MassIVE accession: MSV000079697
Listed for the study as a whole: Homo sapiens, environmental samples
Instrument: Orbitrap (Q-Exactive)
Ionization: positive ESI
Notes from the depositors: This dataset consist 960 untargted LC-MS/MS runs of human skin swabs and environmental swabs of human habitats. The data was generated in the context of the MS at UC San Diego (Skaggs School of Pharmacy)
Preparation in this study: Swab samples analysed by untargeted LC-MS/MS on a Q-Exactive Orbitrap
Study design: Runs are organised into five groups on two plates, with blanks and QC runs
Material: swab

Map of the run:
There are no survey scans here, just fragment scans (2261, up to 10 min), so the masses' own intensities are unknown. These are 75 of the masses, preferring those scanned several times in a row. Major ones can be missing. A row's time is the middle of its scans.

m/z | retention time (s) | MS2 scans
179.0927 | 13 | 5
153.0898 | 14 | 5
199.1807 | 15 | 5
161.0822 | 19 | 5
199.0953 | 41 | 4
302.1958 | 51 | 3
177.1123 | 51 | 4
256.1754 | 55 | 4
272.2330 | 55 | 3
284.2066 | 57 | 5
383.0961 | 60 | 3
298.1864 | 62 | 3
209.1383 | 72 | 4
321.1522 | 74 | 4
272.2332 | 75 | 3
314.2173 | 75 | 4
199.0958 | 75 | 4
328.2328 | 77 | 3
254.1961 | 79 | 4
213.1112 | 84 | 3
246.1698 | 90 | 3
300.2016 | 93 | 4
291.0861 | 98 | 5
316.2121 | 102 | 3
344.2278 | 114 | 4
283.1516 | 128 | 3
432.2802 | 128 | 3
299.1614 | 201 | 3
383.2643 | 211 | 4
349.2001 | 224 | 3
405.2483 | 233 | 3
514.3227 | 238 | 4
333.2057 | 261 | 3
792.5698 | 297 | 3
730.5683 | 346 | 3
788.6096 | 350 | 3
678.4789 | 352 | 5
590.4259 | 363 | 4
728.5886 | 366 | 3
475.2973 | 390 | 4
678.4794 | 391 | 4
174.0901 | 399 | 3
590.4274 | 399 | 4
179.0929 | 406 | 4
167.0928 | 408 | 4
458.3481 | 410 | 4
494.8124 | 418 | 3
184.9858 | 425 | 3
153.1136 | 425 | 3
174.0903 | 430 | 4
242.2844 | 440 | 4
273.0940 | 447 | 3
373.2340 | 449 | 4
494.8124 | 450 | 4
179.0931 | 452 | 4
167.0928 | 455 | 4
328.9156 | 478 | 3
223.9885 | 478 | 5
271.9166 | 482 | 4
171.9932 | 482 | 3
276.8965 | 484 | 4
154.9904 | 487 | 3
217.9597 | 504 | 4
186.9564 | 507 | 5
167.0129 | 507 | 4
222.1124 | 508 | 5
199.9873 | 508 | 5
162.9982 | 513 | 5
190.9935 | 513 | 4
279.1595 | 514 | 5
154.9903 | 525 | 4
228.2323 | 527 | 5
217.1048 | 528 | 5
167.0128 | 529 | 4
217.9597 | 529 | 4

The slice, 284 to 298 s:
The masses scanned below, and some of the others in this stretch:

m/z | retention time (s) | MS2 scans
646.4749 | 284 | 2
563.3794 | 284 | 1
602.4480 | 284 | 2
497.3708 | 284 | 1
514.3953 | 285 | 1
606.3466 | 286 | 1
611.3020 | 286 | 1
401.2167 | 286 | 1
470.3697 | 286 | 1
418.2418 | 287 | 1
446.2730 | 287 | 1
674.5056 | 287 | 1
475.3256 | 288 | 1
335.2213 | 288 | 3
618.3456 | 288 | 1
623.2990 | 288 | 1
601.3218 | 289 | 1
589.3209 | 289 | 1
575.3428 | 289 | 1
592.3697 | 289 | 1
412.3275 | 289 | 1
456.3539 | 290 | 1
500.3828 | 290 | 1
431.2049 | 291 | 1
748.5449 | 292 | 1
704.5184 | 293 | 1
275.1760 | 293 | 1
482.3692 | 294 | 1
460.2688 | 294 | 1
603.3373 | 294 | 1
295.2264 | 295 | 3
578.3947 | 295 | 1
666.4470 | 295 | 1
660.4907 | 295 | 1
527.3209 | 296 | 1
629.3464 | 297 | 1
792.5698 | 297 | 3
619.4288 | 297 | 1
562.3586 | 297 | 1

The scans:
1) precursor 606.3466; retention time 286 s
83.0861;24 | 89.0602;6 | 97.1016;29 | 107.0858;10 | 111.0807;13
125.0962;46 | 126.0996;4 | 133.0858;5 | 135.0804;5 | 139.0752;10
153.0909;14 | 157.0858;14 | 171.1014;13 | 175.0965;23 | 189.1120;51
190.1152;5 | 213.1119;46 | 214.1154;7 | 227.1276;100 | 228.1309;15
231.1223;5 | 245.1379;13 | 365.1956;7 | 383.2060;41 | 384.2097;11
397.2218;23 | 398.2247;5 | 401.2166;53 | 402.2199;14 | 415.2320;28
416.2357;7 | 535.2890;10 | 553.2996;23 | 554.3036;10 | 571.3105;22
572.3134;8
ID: Ion formula probably C29H52NO12+.
Peaks:
83.0861 = C6H11+
89.0602 = C4H9O2+
97.1016 = C7H13+
107.0858 = C8H11+
111.0807 = C7H11O+
125.0962 = C8H13O+
135.0804 = C9H11O+
139.0752 = C8H11O2+
153.0909 = C9H13O2+
157.0858 = C8H13O3+
171.1014 = C9H15O3+
175.0965 = C8H15O4+
189.1120 = C9H17O4+
213.1119 = C11H17O4+
227.1276 = C12H19O4+
231.1223 = C11H19O5+
245.1379 = C12H21O5+
383.2060 = C20H31O7+
397.2218 = C21H33O7+
401.2166 = C20H33O8+
415.2320 = C21H35O8+
535.2890 = C29H43O9+
553.2996 = C29H45O10+ (loss of 2 H2O + NH3)
571.3105 = C29H47O11+ (loss of H2O + NH3)

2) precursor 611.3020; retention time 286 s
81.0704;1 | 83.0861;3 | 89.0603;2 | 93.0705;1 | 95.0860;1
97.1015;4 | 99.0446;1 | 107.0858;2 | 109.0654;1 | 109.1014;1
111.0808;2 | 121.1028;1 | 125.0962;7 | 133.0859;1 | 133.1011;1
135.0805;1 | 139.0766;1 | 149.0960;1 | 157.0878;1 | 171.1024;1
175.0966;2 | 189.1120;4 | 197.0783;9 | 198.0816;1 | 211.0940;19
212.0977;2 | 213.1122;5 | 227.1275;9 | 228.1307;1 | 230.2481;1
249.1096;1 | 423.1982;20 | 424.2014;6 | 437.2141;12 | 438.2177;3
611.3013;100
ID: Ion formula probably C29H48NaO12+.
Peaks:
81.0704 = C6H9+
83.0861 = C6H11+
89.0603 = C4H9O2+
93.0705 = C7H9+
95.0860 = C7H11+
97.1015 = C7H13+
99.0446 = C5H7O2+
107.0858 = C8H11+
109.0654 = C7H9O+
109.1014 = C8H13+
111.0808 = C7H11O+
125.0962 = C8H13O+
135.0805 = C9H11O+
149.0960 = C10H13O+
171.1024 = C9H15O3+
175.0966 = C8H15O4+
189.1120 = C9H17O4+
197.0783 = C8H14NaO4+
211.0940 = C9H16NaO4+
213.1122 = C11H17O4+
227.1275 = C12H19O4+
249.1096 = C12H18NaO4+
423.1982 = C20H32NaO8+
437.2141 = C21H34NaO8+
611.3013 = precursor

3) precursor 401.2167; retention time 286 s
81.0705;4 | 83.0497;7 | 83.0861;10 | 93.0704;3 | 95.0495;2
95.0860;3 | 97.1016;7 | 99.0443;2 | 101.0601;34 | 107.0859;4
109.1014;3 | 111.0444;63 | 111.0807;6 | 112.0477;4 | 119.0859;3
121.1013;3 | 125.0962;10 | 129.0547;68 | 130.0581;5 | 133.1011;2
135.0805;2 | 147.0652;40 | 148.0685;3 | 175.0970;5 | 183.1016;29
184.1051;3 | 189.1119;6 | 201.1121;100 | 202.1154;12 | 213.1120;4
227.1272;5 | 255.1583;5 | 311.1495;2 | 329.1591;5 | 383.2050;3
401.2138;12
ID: Ion formula C20H33O8+; adduct and structure open. (p = 0.91).
Peaks:
83.0497 = C5H7O+
83.0861 = C6H11+
97.1016 = C7H13+
101.0601 = C5H9O2+
107.0859 = C8H11+
111.0444 = C6H7O2+
111.0807 = C7H11O+
125.0962 = C8H13O+
129.0547 = C6H9O3+
147.0652 = C6H11O4+
175.0970 = C8H15O4+
183.1016 = C10H15O3+
189.1119 = C9H17O4+
201.1121 = C10H17O4+
227.1272 = C12H19O4+
255.1583 = C14H23O4+
329.1591 = C16H25O7+ (loss of C4H8O)
401.2138 = precursor

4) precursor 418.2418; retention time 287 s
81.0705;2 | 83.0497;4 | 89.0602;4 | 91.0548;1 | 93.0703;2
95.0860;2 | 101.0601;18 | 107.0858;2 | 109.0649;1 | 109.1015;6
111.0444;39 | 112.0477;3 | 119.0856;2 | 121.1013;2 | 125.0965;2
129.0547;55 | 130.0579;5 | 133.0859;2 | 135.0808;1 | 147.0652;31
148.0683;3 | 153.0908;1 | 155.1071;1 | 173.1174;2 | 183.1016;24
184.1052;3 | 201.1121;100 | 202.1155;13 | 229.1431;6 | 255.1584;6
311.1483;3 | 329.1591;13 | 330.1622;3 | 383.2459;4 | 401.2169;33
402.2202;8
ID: Tentative: (AA-BD)2 cylic (C20H32O8, [M+NH4]+), O=C1CCCCC(=O)OCCCCOC(=O)CCCCC(=O)OCCCCO1, or a close isomer.
Peaks:
83.0497 = C5H7O+
101.0601 = C5H9O2+
111.0444 = C6H7O2+
129.0547 = C6H9O3+
147.0652 = C6H11O4+
183.1016 = C10H15O3+
201.1121 = C10H17O4+
255.1584 = C14H23O4+
401.2169 = C20H33O8+ (loss of NH3)

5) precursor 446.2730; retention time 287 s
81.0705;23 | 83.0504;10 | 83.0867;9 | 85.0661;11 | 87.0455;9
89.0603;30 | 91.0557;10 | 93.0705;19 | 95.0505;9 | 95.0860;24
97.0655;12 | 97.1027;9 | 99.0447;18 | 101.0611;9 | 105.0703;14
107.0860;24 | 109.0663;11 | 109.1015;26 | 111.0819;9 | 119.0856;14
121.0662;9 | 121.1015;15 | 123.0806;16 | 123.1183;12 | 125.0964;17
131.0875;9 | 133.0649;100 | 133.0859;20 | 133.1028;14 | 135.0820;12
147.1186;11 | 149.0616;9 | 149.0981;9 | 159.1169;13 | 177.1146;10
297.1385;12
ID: Ion formula probably C22H40NO8+. This scan alone may not settle the call. (p = 0.66).
Peaks:
81.0705 = C6H9+
89.0603 = C4H9O2+
93.0705 = C7H9+
95.0860 = C7H11+
97.0655 = C6H9O+
99.0447 = C5H7O2+
105.0703 = C8H9+
107.0860 = C8H11+
109.1015 = C8H13+
119.0856 = C9H11+
121.1015 = C9H13+
123.0806 = C8H11O+
125.0964 = C8H13O+
133.0649 = C9H9O+
159.1169 = C12H15+
177.1146 = C11H15NO+•

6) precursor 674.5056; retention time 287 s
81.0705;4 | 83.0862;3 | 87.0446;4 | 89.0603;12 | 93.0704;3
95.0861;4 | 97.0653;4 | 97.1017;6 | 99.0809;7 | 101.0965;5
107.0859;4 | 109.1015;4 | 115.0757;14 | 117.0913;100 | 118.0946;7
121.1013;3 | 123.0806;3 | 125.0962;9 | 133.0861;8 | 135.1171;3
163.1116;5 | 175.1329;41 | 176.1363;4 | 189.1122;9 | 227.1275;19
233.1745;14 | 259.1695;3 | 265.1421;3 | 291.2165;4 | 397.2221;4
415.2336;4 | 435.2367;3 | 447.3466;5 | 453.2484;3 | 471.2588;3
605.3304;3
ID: [M+NH4]+ of C33H68O12; best candidate, uncertain: PPG (11), CC(O)COC(C)COC(C)COC(C)COC(C)COC(C)COC(C)COC(C)COC(C)COC(C)COC(C)CO. (p = 0.65). Class: Organooxygen compounds. This scan alone may not settle the call.
Peaks:
87.0446 = C4H7O2+
89.0603 = C4H9O2+
97.1017 = C7H13+
99.0809 = C6H11O+
101.0965 = C6H13O+
107.0859 = C8H11+
115.0757 = C6H11O2+
117.0913 = C6H13O2+
125.0962 = C8H13O+
163.1116 = C11H15O+
175.1329 = C9H19O3+
189.1122 = C9H17O4+
227.1275 = C12H19O4+
233.1745 = C12H25O4+
291.2165 = C15H31O5+
Candidates for C33H68O12 [M+NH4]+, with the chance of each:
0.65 PPG (11), CC(O)COC(C)COC(C)COC(C)COC(C)COC(C)COC(C)COC(C)COC(C)COC(C)COC(C)CO
0.35 other

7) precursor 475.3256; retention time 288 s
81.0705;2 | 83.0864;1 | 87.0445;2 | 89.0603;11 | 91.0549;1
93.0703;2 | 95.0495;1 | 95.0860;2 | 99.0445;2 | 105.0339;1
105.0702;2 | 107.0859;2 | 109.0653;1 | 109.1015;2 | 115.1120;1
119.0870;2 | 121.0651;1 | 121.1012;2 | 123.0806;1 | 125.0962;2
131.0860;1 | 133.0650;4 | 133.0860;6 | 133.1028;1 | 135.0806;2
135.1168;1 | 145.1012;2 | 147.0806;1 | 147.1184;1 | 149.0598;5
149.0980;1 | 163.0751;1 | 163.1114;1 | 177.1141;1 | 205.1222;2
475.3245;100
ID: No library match. Formula: undetermined. Low-mass fragments fit 145.1012 C11H13+, 135.1168 C10H15+, 135.0806 C9H11O+, 131.0860 C10H11+, 125.0962 C8H13O+, 123.0806 C8H11O+, 121.1012 C9H13+, 121.0651 C8H9O+, 115.1120 C7H15O+, 109.1015 C8H13+, 109.0653 C7H9O+, 107.0859 C8H11+, 105.0702 C8H9+, 99.0445 C5H7O2+, 95.0860 C7H11+, 95.0495 C6H7O+, 93.0703 C7H9+, 91.0549 C7H7+, 89.0603 C4H9O2+, 87.0445 C4H7O2+, 83.0864 C6H11+, 81.0705 C6H9+.

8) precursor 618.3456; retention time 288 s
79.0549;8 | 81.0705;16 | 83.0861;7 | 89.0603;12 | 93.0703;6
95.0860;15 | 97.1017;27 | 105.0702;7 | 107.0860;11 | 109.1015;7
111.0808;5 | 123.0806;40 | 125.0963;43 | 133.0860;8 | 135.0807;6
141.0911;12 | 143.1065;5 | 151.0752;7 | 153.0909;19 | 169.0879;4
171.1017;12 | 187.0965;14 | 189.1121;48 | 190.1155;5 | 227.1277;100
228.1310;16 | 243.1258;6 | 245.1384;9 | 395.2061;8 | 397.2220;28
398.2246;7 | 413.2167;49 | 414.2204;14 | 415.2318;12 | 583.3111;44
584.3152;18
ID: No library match. Formula: undetermined. Losses from the precursor: H2O + NH3 to 583.3111. Low-mass fragments fit 171.1017 C9H15O3+, 141.0911 C8H13O2+, 135.0807 C9H11O+, 125.0963 C8H13O+, 123.0806 C8H11O+, 111.0808 C7H11O+, 109.1015 C8H13+, 107.0860 C8H11+, 105.0702 C8H9+, 97.1017 C7H13+, 95.0860 C7H11+, 93.0703 C7H9+, 89.0603 C4H9O2+, 83.0861 C6H11+, 81.0705 C6H9+, 79.0549 C6H7+.

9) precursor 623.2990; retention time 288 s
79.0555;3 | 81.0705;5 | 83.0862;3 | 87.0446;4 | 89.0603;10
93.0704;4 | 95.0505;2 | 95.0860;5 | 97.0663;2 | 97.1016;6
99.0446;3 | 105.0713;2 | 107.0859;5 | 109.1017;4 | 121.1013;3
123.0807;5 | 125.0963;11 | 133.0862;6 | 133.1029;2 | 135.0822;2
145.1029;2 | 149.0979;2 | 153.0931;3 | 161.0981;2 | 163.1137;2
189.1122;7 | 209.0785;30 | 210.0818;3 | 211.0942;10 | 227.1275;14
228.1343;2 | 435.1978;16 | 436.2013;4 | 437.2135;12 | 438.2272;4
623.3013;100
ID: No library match. Formula: undetermined. Low-mass fragments fit 125.0963 C8H13O+, 123.0807 C8H11O+, 121.1013 C9H13+, 109.1017 C8H13+, 107.0859 C8H11+, 99.0446 C5H7O2+, 97.1016 C7H13+, 95.0860 C7H11+, 93.0704 C7H9+, 89.0603 C4H9O2+, 87.0446 C4H7O2+, 83.0862 C6H11+, 81.0705 C6H9+.

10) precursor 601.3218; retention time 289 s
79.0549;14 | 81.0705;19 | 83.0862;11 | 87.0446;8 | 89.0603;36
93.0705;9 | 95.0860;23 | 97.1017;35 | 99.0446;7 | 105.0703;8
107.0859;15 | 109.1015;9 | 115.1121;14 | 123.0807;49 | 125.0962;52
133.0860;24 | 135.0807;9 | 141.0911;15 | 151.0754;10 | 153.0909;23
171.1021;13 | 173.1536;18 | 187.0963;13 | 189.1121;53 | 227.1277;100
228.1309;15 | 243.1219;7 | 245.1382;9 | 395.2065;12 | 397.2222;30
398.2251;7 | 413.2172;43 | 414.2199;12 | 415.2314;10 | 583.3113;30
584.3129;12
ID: C30H49O12+; most likely C30H48O12 as [M+H]+. No structure assigned. (p = 0.91).
Peaks:
79.0549 = C6H7+
81.0705 = C6H9+
83.0862 = C6H11+
87.0446 = C4H7O2+
89.0603 = C4H9O2+
93.0705 = C7H9+
95.0860 = C7H11+
97.1017 = C7H13+
99.0446 = C5H7O2+
105.0703 = C8H9+
107.0859 = C8H11+
109.1015 = C8H13+
115.1121 = C7H15O+
123.0807 = C8H11O+
125.0962 = C8H13O+
135.0807 = C9H11O+
141.0911 = C8H13O2+
151.0754 = C9H11O2+
153.0909 = C9H13O2+
171.1021 = C9H15O3+
173.1536 = C10H21O2+
187.0963 = C9H15O4+
189.1121 = C9H17O4+
227.1277 = C12H19O4+
243.1219 = C12H19O5+
245.1382 = C12H21O5+
395.2065 = C21H31O7+
397.2222 = C21H33O7+
413.2172 = C21H33O8+
415.2314 = C21H35O8+
583.3113 = C30H47O11+ (loss of H2O)

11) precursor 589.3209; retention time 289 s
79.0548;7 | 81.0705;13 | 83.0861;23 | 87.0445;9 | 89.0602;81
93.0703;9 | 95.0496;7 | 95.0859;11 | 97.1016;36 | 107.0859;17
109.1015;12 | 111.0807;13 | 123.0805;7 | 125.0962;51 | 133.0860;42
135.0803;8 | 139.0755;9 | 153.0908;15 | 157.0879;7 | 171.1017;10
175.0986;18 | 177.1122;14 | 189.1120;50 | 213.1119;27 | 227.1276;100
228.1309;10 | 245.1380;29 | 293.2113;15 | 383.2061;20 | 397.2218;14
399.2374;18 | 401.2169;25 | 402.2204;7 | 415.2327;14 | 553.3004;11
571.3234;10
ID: Ion formula probably C29H49O12+. This ion alone may not settle the call. (p = 0.86).
Peaks:
79.0548 = C6H7+
81.0705 = C6H9+
83.0861 = C6H11+
87.0445 = C4H7O2+
89.0602 = C4H9O2+
93.0703 = C7H9+
95.0496 = C6H7O+
95.0859 = C7H11+
97.1016 = C7H13+
107.0859 = C8H11+
109.1015 = C8H13+
111.0807 = C7H11O+
123.0805 = C8H11O+
125.0962 = C8H13O+
135.0803 = C9H11O+
139.0755 = C8H11O2+
153.0908 = C9H13O2+
171.1017 = C9H15O3+
177.1122 = C8H17O4+
189.1120 = C9H17O4+
213.1119 = C11H17O4+
227.1276 = C12H19O4+
245.1380 = C12H21O5+
293.2113 = C18H29O3+
383.2061 = C20H31O7+
397.2218 = C21H33O7+
399.2374 = C21H35O7+
401.2169 = C20H33O8+
415.2327 = C21H35O8+
553.3004 = C29H45O10+ (loss of 2 H2O)

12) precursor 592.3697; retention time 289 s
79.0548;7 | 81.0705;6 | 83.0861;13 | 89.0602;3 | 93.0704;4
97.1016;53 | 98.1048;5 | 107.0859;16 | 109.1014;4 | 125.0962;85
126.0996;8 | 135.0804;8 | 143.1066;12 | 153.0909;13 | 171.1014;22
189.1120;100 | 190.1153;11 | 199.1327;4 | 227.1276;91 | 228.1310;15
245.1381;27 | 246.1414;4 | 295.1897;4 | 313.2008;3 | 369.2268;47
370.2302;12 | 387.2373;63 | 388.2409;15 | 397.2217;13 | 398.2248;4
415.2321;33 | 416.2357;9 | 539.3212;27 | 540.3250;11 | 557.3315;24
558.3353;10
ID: C29H54NO11+; most likely C29H50O11 as [M+NH4]+. No structure assigned. (p = 1.00).
Peaks:
79.0548 = C6H7+
81.0705 = C6H9+
83.0861 = C6H11+
93.0704 = C7H9+
97.1016 = C7H13+
107.0859 = C8H11+
125.0962 = C8H13O+
135.0804 = C9H11O+
143.1066 = C8H15O2+
153.0909 = C9H13O2+
171.1014 = C9H15O3+
189.1120 = C9H17O4+
227.1276 = C12H19O4+
245.1381 = C12H21O5+
369.2268 = C20H33O6+
387.2373 = C20H35O7+
415.2321 = C21H35O8+
539.3212 = C29H47O9+ (loss of 2 H2O + NH3)
557.3315 = C29H49O10+ (loss of H2O + NH3)

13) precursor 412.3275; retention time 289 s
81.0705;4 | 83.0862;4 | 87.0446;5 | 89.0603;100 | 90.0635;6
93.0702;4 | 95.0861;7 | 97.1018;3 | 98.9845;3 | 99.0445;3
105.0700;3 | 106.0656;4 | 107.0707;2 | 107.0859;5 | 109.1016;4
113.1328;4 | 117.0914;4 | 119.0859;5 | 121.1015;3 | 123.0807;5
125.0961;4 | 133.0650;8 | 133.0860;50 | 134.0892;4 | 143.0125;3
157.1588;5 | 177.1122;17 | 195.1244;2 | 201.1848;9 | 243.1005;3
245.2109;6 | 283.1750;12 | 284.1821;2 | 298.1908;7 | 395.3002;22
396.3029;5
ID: C20H46NO7+; most likely C20H42O7 as [M+NH4]+. No structure assigned. (p = 0.99). Class: Organooxygen compounds.
Peaks:
81.0705 = C6H9+
87.0446 = C4H7O2+
89.0603 = C4H9O2+
93.0702 = C7H9+
95.0861 = C7H11+
107.0859 = C8H11+
109.1016 = C8H13+
117.0914 = C6H13O2+
119.0859 = C9H11+
123.0807 = C8H11O+
133.0650 = C9H9O+
157.1588 = C10H21O+
177.1122 = C8H17O4+
201.1848 = C12H25O2+
283.1750 = C12H27O7+
395.3002 = C20H43O7+ (loss of NH3)
Candidates for C20H42O7 [M+NH4]+, with the chance of each:
0.38 CCCCCCCCOCCOCCOCCOCCOCCOCCO
0.04 CCCCC(CC)COCCOCCOCCOCCOCCOCCO
0.58 other

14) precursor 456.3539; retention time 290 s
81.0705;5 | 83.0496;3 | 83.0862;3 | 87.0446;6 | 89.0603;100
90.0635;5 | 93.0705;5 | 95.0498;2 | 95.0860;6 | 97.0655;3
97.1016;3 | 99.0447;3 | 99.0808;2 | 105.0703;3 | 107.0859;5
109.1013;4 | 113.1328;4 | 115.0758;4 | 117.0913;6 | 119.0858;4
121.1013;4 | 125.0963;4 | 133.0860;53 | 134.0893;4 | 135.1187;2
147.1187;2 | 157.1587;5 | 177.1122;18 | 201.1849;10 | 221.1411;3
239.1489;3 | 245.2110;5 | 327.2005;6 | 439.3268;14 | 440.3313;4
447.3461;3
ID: C22H50NO8+; most likely C22H46O8 as [M+NH4]+. No structure assigned. (p = 0.99). Class: Organooxygen compounds.
Peaks:
81.0705 = C6H9+
87.0446 = C4H7O2+
89.0603 = C4H9O2+
93.0705 = C7H9+
95.0860 = C7H11+
107.0859 = C8H11+
117.0913 = C6H13O2+
157.1587 = C10H21O+
177.1122 = C8H17O4+
201.1849 = C12H25O2+
245.2110 = C14H29O3+
327.2005 = C14H31O8+
439.3268 = C22H47O8+ (loss of NH3)
Candidates for C22H46O8 [M+NH4]+, with the chance of each:
0.50 CCCCCCCCOCCOCCOCCOCCOCCOCCOCCO
0.07 CCCCC(CC)COCCOCCOCCOCCOCCOCCOCCO
0.43 other

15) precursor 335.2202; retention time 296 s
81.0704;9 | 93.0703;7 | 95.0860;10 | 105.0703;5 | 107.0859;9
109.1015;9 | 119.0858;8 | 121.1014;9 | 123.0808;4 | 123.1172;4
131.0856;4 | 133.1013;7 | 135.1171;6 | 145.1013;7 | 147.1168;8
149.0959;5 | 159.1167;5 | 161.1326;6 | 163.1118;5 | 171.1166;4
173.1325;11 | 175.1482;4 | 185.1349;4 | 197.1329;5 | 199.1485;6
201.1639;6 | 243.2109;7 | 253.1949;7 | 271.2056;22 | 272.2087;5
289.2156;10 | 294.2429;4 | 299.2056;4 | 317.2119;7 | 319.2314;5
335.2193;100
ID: C20H30O4, [M+H]+: OC1CC(C)(C=C)CC12CCC1C(C)(C(=O)O)CCCC1(C)C2=O or an isomer (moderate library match).
Peaks:
105.0703 = C8H9+
107.0859 = C8H11+
109.1015 = C8H13+
119.0858 = C9H11+
121.1014 = C9H13+
123.0808 = C8H11O+
123.1172 = C9H15+
131.0856 = C10H11+
135.1171 = C10H15+
145.1013 = C11H13+
147.1168 = C11H15+
159.1167 = C12H15+
161.1326 = C12H17+
163.1118 = C11H15O+
171.1166 = C13H15+
173.1325 = C13H17+
201.1639 = C15H21+
243.2109 = C18H27+ (loss of C2H4O4)
253.1949 = C19H25+
271.2056 = C19H27O+ (loss of CH2O2 + H2O)
289.2156 = C19H29O2+ (loss of CH2O2)
317.2119 = C20H29O3+ (loss of H2O)
335.2193 = precursor

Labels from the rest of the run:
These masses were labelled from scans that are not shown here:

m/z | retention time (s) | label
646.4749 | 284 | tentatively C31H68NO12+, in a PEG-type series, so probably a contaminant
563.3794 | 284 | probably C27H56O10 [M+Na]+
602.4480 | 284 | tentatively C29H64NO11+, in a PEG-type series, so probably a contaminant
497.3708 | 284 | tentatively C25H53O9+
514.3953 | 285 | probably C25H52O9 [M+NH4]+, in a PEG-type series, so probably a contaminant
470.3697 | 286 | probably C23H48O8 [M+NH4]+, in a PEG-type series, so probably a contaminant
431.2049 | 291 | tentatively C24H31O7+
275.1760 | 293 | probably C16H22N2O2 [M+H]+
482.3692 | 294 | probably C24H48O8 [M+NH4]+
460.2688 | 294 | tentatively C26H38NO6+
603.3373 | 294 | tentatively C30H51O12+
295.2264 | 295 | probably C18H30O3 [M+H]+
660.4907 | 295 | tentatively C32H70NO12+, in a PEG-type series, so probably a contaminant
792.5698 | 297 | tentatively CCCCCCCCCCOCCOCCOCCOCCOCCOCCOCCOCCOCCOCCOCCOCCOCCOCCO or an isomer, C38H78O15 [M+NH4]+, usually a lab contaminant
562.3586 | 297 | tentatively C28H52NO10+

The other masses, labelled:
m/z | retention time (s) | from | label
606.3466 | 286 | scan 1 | tentatively C29H52NO12+
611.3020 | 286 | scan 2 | tentatively C29H48NaO12+
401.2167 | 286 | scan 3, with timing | probably [M+H]+ of the molecule that gives 418.2418 (tentatively (AA-BD)2 cylic or an isomer), usually a lab contaminant
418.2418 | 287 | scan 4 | tentatively (AA-BD)2 cylic or an isomer, C20H32O8 [M+NH4]+, usually a lab contaminant
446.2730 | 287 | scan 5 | tentatively C22H40NO8+
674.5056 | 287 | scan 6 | tentatively PPG (11), C33H68O12 [M+NH4]+, usually a lab contaminant
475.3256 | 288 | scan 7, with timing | probably [M+Na]+ of the molecule that gives 470.3697 (C23H48O8), in a PEG-type series, so probably a contaminant
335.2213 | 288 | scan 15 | tentatively C=CC1(C)CC(O)C2(CCC3C(C)(C(=O)O)CCCC3(C)C2=O)C1 or an isomer, C20H30O4 [M+H]+
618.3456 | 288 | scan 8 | no label
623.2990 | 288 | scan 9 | no label
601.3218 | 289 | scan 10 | probably C30H48O12 [M+H]+
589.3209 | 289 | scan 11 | tentatively C29H49O12+
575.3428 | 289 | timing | probably [M+H]+ of the molecule that gives 592.3697 (C29H50O11)
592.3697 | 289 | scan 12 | probably C29H50O11 [M+NH4]+
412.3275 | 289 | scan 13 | probably C20H42O7 [M+NH4]+
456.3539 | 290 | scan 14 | probably C22H46O8 [M+NH4]+
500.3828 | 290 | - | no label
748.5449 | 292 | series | probably an ethoxylated polymer, one of a series with steps of C2H4O
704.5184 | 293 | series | probably an ethoxylated polymer, one of a series with steps of C2H4O
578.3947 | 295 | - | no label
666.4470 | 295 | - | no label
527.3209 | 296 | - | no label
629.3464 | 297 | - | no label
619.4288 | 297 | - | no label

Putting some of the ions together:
- At 286 s, 2 masses probably come from one molecule, C23H48O8, in a PEG-type series, so probably a contaminant: 470.3697 [M+NH4]+ and 475.3256 [M+Na]+.
- At 287 s, 2 masses probably come from one molecule, tentatively (AA-BD)2 cylic or an isomer (C20H32O8), usually a lab contaminant: 418.2418 [M+NH4]+ and 401.2167 [M+H]+.
- At 289 s, 2 masses probably come from one molecule, C29H50O11: 592.3697 [M+NH4]+ and 575.3428 [M+H]+.